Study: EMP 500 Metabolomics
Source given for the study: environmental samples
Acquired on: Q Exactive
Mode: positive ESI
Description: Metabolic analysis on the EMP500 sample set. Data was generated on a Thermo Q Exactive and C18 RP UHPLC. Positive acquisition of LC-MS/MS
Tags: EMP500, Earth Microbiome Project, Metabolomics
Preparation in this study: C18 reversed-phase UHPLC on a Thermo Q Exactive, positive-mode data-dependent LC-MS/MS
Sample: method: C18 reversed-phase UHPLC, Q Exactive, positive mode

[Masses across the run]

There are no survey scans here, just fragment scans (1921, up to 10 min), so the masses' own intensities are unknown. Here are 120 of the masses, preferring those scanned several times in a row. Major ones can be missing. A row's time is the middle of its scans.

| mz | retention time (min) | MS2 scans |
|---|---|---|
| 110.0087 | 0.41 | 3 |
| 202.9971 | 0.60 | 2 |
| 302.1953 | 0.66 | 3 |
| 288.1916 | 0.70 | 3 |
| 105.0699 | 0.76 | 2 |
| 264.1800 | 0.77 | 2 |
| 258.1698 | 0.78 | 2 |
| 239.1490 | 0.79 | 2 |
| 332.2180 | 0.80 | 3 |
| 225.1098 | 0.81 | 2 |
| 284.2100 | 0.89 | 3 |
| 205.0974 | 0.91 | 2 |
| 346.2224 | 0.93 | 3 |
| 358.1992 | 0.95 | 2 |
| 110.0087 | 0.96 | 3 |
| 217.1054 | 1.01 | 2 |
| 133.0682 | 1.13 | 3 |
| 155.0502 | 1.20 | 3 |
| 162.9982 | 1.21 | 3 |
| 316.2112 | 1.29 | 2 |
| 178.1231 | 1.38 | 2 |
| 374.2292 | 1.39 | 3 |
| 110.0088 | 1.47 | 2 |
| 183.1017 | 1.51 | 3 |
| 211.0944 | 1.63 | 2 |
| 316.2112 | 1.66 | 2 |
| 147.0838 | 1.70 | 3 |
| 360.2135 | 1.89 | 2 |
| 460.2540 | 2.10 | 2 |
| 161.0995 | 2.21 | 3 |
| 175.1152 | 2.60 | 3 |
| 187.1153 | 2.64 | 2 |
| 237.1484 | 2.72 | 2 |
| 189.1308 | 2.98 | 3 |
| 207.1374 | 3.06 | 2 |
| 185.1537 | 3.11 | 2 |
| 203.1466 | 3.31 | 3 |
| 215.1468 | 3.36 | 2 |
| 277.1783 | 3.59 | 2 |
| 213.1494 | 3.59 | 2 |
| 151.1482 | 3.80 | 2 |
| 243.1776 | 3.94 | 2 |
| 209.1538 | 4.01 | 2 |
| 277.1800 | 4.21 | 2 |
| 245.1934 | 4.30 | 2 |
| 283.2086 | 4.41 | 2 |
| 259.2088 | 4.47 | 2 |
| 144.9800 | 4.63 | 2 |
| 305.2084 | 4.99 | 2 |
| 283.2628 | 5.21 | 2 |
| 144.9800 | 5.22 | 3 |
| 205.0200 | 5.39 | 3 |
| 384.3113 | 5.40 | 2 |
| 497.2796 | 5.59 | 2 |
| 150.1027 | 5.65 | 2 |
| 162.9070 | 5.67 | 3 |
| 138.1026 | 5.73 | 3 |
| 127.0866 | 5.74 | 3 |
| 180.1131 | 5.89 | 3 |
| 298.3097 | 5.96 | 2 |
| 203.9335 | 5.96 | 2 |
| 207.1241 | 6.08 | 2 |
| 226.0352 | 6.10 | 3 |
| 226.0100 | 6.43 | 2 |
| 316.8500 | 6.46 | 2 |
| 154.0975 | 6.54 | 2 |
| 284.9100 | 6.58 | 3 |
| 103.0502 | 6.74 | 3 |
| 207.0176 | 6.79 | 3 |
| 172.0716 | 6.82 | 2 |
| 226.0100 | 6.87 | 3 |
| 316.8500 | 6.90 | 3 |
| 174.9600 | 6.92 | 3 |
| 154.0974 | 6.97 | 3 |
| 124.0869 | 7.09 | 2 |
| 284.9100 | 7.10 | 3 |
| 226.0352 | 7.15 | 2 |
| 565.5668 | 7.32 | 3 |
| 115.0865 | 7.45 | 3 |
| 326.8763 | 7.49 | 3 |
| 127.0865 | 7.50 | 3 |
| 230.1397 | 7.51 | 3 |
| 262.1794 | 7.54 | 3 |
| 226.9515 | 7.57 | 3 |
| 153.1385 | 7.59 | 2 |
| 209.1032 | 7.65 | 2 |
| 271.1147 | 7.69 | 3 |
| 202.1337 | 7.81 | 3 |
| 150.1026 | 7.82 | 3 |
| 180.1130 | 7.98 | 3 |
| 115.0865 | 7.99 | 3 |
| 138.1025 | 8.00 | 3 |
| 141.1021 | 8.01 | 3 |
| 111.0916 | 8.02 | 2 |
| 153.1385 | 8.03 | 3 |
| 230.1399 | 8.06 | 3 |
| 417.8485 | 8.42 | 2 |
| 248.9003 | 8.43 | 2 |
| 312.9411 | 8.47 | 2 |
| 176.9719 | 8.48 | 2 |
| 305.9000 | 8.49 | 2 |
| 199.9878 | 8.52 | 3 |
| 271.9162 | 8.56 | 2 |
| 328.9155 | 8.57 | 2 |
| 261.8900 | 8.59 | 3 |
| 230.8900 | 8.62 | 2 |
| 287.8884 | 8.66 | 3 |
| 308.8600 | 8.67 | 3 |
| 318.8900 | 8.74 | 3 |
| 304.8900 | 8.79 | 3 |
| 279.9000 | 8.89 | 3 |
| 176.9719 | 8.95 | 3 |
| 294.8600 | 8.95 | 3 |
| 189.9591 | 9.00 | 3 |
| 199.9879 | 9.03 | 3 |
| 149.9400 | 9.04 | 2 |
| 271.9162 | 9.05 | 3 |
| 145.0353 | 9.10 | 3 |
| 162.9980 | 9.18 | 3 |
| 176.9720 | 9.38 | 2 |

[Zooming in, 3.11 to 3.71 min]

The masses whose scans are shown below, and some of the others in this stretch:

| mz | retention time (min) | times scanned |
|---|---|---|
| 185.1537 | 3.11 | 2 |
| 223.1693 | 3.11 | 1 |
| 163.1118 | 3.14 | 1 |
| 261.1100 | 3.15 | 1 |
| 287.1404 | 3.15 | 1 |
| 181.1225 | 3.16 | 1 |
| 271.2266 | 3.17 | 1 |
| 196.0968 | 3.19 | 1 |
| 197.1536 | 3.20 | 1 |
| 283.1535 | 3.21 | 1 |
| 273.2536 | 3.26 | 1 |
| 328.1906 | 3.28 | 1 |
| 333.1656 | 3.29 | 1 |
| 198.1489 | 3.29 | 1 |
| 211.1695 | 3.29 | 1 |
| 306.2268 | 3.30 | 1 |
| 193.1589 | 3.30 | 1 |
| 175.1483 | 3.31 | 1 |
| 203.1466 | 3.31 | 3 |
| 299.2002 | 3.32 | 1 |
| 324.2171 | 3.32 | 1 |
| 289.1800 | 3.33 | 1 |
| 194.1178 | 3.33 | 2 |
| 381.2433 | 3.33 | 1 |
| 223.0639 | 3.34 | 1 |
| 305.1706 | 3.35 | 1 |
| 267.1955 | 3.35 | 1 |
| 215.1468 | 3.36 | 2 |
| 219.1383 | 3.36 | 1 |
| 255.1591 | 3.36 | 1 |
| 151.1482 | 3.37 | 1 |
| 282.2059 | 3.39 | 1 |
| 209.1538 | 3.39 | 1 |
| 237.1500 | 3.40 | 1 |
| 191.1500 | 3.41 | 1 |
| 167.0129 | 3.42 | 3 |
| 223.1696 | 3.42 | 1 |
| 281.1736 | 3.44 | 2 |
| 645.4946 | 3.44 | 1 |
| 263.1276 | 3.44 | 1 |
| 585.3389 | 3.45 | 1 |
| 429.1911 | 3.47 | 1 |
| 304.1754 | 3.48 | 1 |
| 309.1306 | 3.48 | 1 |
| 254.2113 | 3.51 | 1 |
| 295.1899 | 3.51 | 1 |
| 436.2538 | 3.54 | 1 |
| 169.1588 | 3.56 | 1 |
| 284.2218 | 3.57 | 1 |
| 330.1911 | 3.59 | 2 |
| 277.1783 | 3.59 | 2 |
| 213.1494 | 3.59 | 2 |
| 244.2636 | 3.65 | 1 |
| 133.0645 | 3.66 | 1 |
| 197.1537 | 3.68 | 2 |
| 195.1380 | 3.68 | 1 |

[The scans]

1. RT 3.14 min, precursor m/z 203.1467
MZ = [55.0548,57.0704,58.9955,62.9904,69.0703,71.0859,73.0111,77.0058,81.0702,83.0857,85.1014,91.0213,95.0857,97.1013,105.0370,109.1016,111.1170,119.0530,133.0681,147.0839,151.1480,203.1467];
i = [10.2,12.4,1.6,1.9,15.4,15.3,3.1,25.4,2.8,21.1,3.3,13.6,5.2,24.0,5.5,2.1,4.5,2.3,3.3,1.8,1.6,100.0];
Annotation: C11H23OS+; most likely C11H22OS as [M+H]+. No structure assigned.
Fragment ions: 203.1467 = precursor; 151.1480 = C11H19+; 147.0839 = C7H15OS+; 133.0681 = C6H13OS+; 119.0530 = C5H11OS+; 111.1170 = C8H15+; 109.1016 = C8H13+; 105.0370 = C4H9OS+; 97.1013 = C7H13+; 95.0857 = C7H11+; 91.0213 = C3H7OS+; 85.1014 = C6H13+; 83.0857 = C6H11+; 81.0702 = C6H9+; 77.0058 = C2H5OS+; 73.0111 = C3H5S+; 71.0859 = C5H11+; 69.0703 = C5H9+; 62.9904 = CH3OS+; 58.9955 = C2H3S+; 57.0704 = C4H9+; 55.0548 = C4H7+

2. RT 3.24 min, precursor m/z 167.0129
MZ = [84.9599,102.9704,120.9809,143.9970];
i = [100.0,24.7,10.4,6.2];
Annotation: Reads as inorganic or metal-containing ion.

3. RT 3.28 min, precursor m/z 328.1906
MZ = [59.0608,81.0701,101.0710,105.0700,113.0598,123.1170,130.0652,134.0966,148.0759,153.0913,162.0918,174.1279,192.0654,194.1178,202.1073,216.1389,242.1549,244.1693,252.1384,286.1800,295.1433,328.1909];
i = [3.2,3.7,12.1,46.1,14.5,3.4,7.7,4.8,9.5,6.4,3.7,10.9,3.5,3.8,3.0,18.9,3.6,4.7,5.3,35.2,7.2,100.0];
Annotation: Composition C20H26NO3+; not identified further.
Fragment ions: 328.1909 = precursor; 286.1800 = C18H24NO2+; 252.1384 = C17H18NO+; 244.1693 = C16H22NO+; 242.1549 = C16H20NO+; 216.1389 = C14H18NO+; 194.1178 = C11H16NO2+; 192.0654 = C10H10NO3+; 174.1279 = C12H16N+; 162.0918 = C10H12NO+; 153.0913 = C9H13O2+; 148.0759 = C9H10NO+; 134.0966 = C9H12N+; 130.0652 = C9H8N+; 123.1170 = C9H15+; 113.0598 = C6H9O2+; 105.0700 = C8H9+; 81.0701 = C6H9+

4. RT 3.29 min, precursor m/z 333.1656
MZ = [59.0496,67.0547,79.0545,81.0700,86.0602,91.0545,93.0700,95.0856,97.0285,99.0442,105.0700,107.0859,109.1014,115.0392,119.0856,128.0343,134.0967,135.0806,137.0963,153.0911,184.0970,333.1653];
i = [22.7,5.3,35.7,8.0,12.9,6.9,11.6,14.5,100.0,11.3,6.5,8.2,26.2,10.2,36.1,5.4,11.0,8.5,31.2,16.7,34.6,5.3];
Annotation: Best ion formula, uncertain: C17H26NaO5+. Another ion of the same compound would help confirm this.
Fragment ions: 333.1653 = precursor; 153.0911 = C9H13O2+; 137.0963 = C9H13O+; 135.0806 = C9H11O+; 119.0856 = C9H11+; 115.0392 = C5H7O3+; 109.1014 = C8H13+; 107.0859 = C8H11+; 105.0700 = C8H9+; 99.0442 = C5H7O2+; 97.0285 = C5H5O2+; 95.0856 = C7H11+; 93.0700 = C7H9+; 91.0545 = C7H7+; 81.0700 = C6H9+; 79.0545 = C6H7+; 67.0547 = C5H7+; 59.0496 = C3H7O+

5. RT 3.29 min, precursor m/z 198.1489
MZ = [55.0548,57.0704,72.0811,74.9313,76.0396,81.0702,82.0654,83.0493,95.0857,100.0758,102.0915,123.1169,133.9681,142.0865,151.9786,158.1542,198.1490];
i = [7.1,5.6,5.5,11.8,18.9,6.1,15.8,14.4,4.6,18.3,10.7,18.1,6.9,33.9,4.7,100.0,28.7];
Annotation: Composition C11H20NO2+; not identified further.
Fragment ions: 198.1490 = precursor; 142.0865 = C7H12NO2+; 123.1169 = C9H15+; 102.0915 = C5H12NO+; 100.0758 = C5H10NO+; 95.0857 = C7H11+; 83.0493 = C5H7O+; 82.0654 = C5H8N+; 81.0702 = C6H9+; 76.0396 = C2H6NO2+; 72.0811 = C4H10N+; 57.0704 = C4H9+; 55.0548 = C4H7+

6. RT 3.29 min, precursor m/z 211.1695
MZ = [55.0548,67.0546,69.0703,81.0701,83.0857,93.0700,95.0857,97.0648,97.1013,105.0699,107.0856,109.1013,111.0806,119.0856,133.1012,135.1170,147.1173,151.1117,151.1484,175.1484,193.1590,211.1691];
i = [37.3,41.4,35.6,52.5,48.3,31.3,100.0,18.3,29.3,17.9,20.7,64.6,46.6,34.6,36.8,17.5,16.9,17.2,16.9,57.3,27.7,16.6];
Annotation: Composition C13H23O2+; not identified further.
Fragment ions: 211.1691 = precursor; 193.1590 = C13H21O+; 175.1484 = C13H19+; 151.1484 = C11H19+; 151.1117 = C10H15O+; 147.1173 = C11H15+; 135.1170 = C10H15+; 133.1012 = C10H13+; 111.0806 = C7H11O+; 109.1013 = C8H13+; 107.0856 = C8H11+; 105.0699 = C8H9+; 97.1013 = C7H13+; 97.0648 = C6H9O+; 95.0857 = C7H11+; 93.0700 = C7H9+; 83.0857 = C6H11+; 81.0701 = C6H9+; 69.0703 = C5H9+; 67.0546 = C5H7+; 55.0548 = C4H7+

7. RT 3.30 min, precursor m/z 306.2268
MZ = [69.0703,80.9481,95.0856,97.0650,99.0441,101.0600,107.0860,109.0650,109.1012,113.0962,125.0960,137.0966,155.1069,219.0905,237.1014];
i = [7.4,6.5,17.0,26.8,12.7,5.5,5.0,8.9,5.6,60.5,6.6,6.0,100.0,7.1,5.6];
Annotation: Best ion formula, uncertain: C15H32NO5+. Another ion of the same compound would help confirm this.
Fragment ions: 155.1069 = C9H15O2+; 137.0966 = C9H13O+; 125.0960 = C8H13O+; 113.0962 = C7H13O+; 109.1012 = C8H13+; 109.0650 = C7H9O+; 107.0860 = C8H11+; 101.0600 = C5H9O2+; 99.0441 = C5H7O2+; 97.0650 = C6H9O+; 95.0856 = C7H11+; 69.0703 = C5H9+

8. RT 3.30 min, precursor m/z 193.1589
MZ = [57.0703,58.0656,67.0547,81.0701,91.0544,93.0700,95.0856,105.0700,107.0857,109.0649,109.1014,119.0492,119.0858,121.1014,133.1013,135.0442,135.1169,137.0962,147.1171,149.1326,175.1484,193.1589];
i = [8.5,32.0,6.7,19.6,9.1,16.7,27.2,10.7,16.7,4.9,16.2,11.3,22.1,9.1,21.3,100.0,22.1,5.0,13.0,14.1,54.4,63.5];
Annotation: Composition C13H21O+; not identified further. May be an in-source fragment.
Fragment ions: 193.1589 = precursor; 175.1484 = C13H19+; 149.1326 = C11H17+; 147.1171 = C11H15+; 137.0962 = C9H13O+; 135.1169 = C10H15+; 133.1013 = C10H13+; 121.1014 = C9H13+; 119.0858 = C9H11+; 109.1014 = C8H13+; 109.0649 = C7H9O+; 107.0857 = C8H11+; 105.0700 = C8H9+; 95.0856 = C7H11+; 93.0700 = C7H9+; 91.0544 = C7H7+; 81.0701 = C6H9+; 67.0547 = C5H7+; 57.0703 = C4H9+

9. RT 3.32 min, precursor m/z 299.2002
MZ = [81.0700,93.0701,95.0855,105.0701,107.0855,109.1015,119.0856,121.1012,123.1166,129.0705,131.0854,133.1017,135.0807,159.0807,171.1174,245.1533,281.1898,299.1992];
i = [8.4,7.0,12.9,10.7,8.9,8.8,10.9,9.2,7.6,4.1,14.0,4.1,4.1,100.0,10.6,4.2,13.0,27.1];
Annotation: Composition C20H27O2+; not identified further. Likely class: Prenol lipids.
Fragment ions: 299.1992 = precursor; 281.1898 = C20H25O+; 245.1533 = C16H21O2+; 171.1174 = C13H15+; 159.0807 = C11H11O+; 135.0807 = C9H11O+; 133.1017 = C10H13+; 131.0854 = C10H11+; 129.0705 = C10H9+; 123.1166 = C9H15+; 121.1012 = C9H13+; 119.0856 = C9H11+; 109.1015 = C8H13+; 107.0855 = C8H11+; 105.0701 = C8H9+; 95.0855 = C7H11+; 93.0701 = C7H9+; 81.0700 = C6H9+

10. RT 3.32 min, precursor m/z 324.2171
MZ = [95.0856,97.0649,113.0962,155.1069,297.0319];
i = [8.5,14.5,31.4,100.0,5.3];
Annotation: C18H30NO4+; most likely C18H26O4 as [M+NH4]+. No structure assigned.
Fragment ions: 155.1069 = C9H15O2+; 113.0962 = C7H13O+; 97.0649 = C6H9O+; 95.0856 = C7H11+

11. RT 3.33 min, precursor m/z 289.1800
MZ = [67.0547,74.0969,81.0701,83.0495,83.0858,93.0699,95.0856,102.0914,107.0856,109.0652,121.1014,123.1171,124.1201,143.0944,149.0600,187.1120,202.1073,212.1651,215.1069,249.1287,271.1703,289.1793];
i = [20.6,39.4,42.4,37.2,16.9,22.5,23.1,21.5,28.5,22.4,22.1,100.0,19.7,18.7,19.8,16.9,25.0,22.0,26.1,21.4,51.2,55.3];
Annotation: Composition C18H25O3+; not identified further.
Fragment ions: 289.1793 = precursor; 271.1703 = C18H23O2+; 215.1069 = C14H15O2+; 187.1120 = C13H15O+; 149.0600 = C9H9O2+; 123.1171 = C9H15+; 121.1014 = C9H13+; 109.0652 = C7H9O+; 107.0856 = C8H11+; 95.0856 = C7H11+; 93.0699 = C7H9+; 83.0858 = C6H11+; 83.0495 = C5H7O+; 81.0701 = C6H9+; 67.0547 = C5H7+

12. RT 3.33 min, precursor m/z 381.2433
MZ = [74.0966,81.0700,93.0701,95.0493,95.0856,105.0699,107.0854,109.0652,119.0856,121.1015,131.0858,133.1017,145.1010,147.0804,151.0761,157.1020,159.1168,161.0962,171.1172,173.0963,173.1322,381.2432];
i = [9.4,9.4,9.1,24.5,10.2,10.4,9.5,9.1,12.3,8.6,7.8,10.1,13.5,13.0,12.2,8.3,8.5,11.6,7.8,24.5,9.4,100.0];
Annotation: Composition C25H33O3+; not identified further.
Fragment ions: 381.2432 = precursor; 173.1322 = C13H17+; 173.0963 = C12H13O+; 171.1172 = C13H15+; 161.0962 = C11H13O+; 159.1168 = C12H15+; 157.1020 = C12H13+; 151.0761 = C9H11O2+; 147.0804 = C10H11O+; 145.1010 = C11H13+; 133.1017 = C10H13+; 131.0858 = C10H11+; 121.1015 = C9H13+; 119.0856 = C9H11+; 109.0652 = C7H9O+; 107.0854 = C8H11+; 105.0699 = C8H9+; 95.0856 = C7H11+; 95.0493 = C6H7O+; 93.0701 = C7H9+; 81.0700 = C6H9+

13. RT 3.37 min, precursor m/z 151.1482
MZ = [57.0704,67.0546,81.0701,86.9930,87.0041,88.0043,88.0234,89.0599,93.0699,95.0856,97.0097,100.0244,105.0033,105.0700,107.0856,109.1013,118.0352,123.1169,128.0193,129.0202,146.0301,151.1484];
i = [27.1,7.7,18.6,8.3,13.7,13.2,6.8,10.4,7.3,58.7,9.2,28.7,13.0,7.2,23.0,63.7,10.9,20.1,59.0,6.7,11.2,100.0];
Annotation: Composition C11H19+; not identified further.
Fragment ions: 151.1484 = precursor; 123.1169 = C9H15+; 109.1013 = C8H13+; 107.0856 = C8H11+; 95.0856 = C7H11+; 93.0699 = C7H9+; 81.0701 = C6H9+; 67.0546 = C5H7+; 57.0704 = C4H9+

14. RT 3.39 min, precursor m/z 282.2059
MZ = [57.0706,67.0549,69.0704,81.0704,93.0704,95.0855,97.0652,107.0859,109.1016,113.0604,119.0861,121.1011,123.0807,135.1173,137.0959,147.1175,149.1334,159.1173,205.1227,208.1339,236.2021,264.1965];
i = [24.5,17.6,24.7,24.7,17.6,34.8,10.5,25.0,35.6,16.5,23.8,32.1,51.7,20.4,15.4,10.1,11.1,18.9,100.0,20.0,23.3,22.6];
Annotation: Composition C16H28NO3+; not identified further.
Fragment ions: 264.1965 = C16H26NO2+; 236.2021 = C15H26NO+; 208.1339 = C12H18NO2+; 205.1227 = C13H17O2+; 149.1334 = C11H17+; 147.1175 = C11H15+; 137.0959 = C9H13O+; 135.1173 = C10H15+; 123.0807 = C8H11O+; 121.1011 = C9H13+; 119.0861 = C9H11+; 113.0604 = C6H9O2+; 109.1016 = C8H13+; 107.0859 = C8H11+; 97.0652 = C6H9O+; 95.0855 = C7H11+; 93.0704 = C7H9+; 81.0704 = C6H9+; 69.0704 = C5H9+; 67.0549 = C5H7+; 57.0706 = C4H9+

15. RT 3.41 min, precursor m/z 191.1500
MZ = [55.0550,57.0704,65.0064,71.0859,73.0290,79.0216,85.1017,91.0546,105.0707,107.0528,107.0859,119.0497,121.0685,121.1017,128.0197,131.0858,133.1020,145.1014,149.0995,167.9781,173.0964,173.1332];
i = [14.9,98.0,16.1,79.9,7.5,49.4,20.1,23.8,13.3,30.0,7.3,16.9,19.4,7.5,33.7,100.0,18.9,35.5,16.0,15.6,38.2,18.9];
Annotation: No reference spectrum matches. No confident formula.

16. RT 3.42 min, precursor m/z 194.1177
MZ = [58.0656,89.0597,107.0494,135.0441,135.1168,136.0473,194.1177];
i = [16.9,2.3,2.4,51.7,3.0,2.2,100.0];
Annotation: Composition C11H16NO2+; not identified further.
Fragment ions: 194.1177 = precursor; 135.1168 = C10H15+; 135.0441 = C8H7O2+; 107.0494 = C7H7O+; 58.0656 = C3H8N+

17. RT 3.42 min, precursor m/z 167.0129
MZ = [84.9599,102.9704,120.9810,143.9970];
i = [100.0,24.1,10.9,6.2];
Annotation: Reads as inorganic or metal-containing ion.

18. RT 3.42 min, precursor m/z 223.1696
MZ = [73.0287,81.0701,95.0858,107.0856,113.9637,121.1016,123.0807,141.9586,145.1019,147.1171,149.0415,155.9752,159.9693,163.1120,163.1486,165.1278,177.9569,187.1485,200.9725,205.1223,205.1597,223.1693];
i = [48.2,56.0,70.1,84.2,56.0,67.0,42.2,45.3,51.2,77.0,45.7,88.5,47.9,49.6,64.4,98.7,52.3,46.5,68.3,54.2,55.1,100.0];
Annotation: C14H23O2+; most likely C14H22O2 as [M+H]+. No structure assigned.
Fragment ions: 223.1693 = precursor; 205.1597 = C14H21O+; 187.1485 = C14H19+; 165.1278 = C11H17O+; 163.1486 = C12H19+; 163.1120 = C11H15O+; 147.1171 = C11H15+; 145.1019 = C11H13+; 123.0807 = C8H11O+; 121.1016 = C9H13+; 107.0856 = C8H11+; 95.0858 = C7H11+; 81.0701 = C6H9+; 73.0287 = C3H5O2+

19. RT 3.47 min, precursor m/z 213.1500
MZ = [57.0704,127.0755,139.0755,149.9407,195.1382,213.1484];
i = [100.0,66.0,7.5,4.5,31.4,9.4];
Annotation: C12H21O3+; most likely C12H20O3 as [M+H]+. No structure assigned.
Fragment ions: 213.1484 = precursor; 195.1382 = C12H19O2+; 139.0755 = C8H11O2+; 127.0755 = C7H11O2+; 57.0704 = C4H9+

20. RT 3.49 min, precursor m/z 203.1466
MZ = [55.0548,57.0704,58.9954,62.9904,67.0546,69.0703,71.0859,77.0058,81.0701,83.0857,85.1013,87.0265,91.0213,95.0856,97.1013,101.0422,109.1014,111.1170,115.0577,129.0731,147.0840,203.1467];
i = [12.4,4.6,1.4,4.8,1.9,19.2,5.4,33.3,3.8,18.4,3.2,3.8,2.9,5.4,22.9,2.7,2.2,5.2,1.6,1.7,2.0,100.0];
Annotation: C11H23OS+; most likely C11H22OS as [M+H]+. No structure assigned.
Fragment ions: 203.1467 = precursor; 147.0840 = C7H15OS+; 129.0731 = C7H13S+; 115.0577 = C6H11S+; 111.1170 = C8H15+; 109.1014 = C8H13+; 101.0422 = C5H9S+; 97.1013 = C7H13+; 95.0856 = C7H11+; 91.0213 = C3H7OS+; 87.0265 = C4H7S+; 85.1013 = C6H13+; 83.0857 = C6H11+; 81.0701 = C6H9+; 77.0058 = C2H5OS+; 71.0859 = C5H11+; 69.0703 = C5H9+; 67.0546 = C5H7+; 62.9904 = CH3OS+; 58.9954 = C2H3S+; 57.0704 = C4H9+; 55.0548 = C4H7+

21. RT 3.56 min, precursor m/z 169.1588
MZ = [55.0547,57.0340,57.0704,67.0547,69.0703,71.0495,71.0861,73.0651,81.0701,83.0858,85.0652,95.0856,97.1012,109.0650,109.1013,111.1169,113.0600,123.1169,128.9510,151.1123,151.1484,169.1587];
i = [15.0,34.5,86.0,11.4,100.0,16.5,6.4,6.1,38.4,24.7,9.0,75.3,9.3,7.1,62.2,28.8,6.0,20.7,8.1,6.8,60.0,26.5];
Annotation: C11H21O+; most likely C11H20O as [M+H]+. No structure assigned.
Possible structures for C11H20O [M+H]+ (probability): 4,8-Dimethylnona-3,7-dien-2-ol, CC(C)=CCCC(C)=CC(C)O 0.05; 5,7-dimethylnon-5-en-2-one, CCC(C)C=C(C)CCC(C)=O 0.05; 6,8-dimethylnon-5-en-2-one, CC(=O)CCC=C(C)CC(C)C 0.05; 5-methyldec-5-en-2-one, CCCCC=C(C)CCC(C)=O 0.05; something else 0.80
Fragment ions: 169.1587 = precursor; 151.1484 = C11H19+; 123.1169 = C9H15+; 111.1169 = C8H15+; 109.1013 = C8H13+; 97.1012 = C7H13+; 95.0856 = C7H11+; 85.0652 = C5H9O+; 83.0858 = C6H11+; 81.0701 = C6H9+; 73.0651 = C4H9O+; 71.0861 = C5H11+; 71.0495 = C4H7O+; 69.0703 = C5H9+; 67.0547 = C5H7+; 57.0704 = C4H9+; 57.0340 = C3H5O+; 55.0547 = C4H7+

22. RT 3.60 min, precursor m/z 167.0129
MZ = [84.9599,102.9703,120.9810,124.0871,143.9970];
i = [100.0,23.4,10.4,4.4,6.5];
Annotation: Reads as inorganic or metal-containing ion.

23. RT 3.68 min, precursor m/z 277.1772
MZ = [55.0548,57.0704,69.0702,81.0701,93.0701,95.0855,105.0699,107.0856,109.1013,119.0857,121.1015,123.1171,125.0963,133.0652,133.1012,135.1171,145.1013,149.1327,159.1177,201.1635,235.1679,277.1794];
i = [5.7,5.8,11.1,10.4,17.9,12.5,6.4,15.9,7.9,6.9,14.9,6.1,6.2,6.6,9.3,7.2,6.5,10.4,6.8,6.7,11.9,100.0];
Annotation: C15H26NaO3+; most likely C15H26O3 as [M+Na]+. No structure assigned. Another ion of the same compound would help confirm this.
Fragment ions: 277.1794 = precursor; 235.1679 = C13H24NaO2+; 201.1635 = C15H21+; 159.1177 = C12H15+; 149.1327 = C11H17+; 145.1013 = C11H13+; 135.1171 = C10H15+; 133.1012 = C10H13+; 133.0652 = C9H9O+; 125.0963 = C8H13O+; 123.1171 = C9H15+; 121.1015 = C9H13+; 119.0857 = C9H11+; 109.1013 = C8H13+; 107.0856 = C8H11+; 105.0699 = C8H9+; 95.0855 = C7H11+; 93.0701 = C7H9+; 81.0701 = C6H9+; 69.0702 = C5H9+; 57.0704 = C4H9+; 55.0548 = C4H7+

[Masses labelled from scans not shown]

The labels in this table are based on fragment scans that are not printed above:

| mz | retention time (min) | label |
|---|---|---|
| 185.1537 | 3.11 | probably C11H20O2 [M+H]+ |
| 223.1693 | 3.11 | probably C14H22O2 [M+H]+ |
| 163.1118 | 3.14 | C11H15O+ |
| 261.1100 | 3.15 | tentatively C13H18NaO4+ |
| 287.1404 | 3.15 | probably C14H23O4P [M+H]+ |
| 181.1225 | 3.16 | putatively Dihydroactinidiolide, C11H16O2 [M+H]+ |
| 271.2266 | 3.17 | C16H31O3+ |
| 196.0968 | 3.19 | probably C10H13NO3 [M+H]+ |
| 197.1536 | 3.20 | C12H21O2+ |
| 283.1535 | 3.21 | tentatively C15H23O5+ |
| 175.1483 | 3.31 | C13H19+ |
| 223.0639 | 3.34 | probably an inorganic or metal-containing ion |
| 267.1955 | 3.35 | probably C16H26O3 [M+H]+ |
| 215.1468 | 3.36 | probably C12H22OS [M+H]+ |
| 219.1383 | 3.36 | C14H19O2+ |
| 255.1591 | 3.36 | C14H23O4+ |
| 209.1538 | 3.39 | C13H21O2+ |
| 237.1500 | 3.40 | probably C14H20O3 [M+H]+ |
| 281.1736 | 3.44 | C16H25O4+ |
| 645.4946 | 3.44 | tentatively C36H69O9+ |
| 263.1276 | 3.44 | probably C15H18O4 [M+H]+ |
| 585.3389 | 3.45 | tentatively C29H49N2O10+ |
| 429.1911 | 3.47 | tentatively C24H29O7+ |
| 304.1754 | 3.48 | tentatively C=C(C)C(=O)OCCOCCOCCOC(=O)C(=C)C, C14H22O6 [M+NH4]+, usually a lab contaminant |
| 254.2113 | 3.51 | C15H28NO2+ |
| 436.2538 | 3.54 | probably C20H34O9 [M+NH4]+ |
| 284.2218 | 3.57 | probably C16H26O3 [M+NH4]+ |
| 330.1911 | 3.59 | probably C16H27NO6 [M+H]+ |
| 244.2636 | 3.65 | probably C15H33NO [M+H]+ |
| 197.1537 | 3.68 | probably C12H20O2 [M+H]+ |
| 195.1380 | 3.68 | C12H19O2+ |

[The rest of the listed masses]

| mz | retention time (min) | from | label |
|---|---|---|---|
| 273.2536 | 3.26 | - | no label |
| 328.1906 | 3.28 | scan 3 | C20H26NO3+ |
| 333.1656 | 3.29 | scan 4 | tentatively C17H26NaO5+ |
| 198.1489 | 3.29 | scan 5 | C11H20NO2+ |
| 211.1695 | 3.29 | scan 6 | C13H23O2+ |
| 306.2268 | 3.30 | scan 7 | tentatively C15H32NO5+ |
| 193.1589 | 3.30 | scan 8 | C13H21O+ |
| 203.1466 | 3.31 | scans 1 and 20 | probably C11H22OS [M+H]+ |
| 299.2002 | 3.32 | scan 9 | C20H27O2+ |
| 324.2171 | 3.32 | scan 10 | probably C18H26O4 [M+NH4]+ |
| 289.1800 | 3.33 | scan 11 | C18H25O3+ |
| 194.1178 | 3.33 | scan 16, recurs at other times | C11H16NO2+ (perhaps background, or a peak's tail) |
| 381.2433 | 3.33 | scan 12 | C25H33O3+ |
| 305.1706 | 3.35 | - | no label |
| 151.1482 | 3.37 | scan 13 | C11H19+ |
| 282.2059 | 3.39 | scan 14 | C16H28NO3+ |
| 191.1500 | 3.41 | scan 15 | no label |
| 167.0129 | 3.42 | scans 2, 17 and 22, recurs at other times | probably an inorganic or metal-containing ion (perhaps background, or a peak's tail) |
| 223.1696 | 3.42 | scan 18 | probably C14H22O2 [M+H]+ |
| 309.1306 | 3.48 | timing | probably [M+Na]+ of the molecule that gives 304.1754 (tentatively C=C(C)C(=O)OCCOCCOCCOC(=O)C(=C)C), usually a lab contaminant |
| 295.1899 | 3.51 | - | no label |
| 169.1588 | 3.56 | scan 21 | probably C11H20O [M+H]+ |
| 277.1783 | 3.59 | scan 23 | probably C15H26O3 [M+Na]+ |
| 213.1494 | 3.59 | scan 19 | probably C12H20O3 [M+H]+ |
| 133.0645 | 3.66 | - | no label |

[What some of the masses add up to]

- At 3.48 min, 2 masses probably come from one molecule, tentatively C=C(C)C(=O)OCCOCCOCCOC(=O)C(=C)C (C14H22O6), usually a lab contaminant: 304.1754 [M+NH4]+ and 309.1306 [M+Na]+.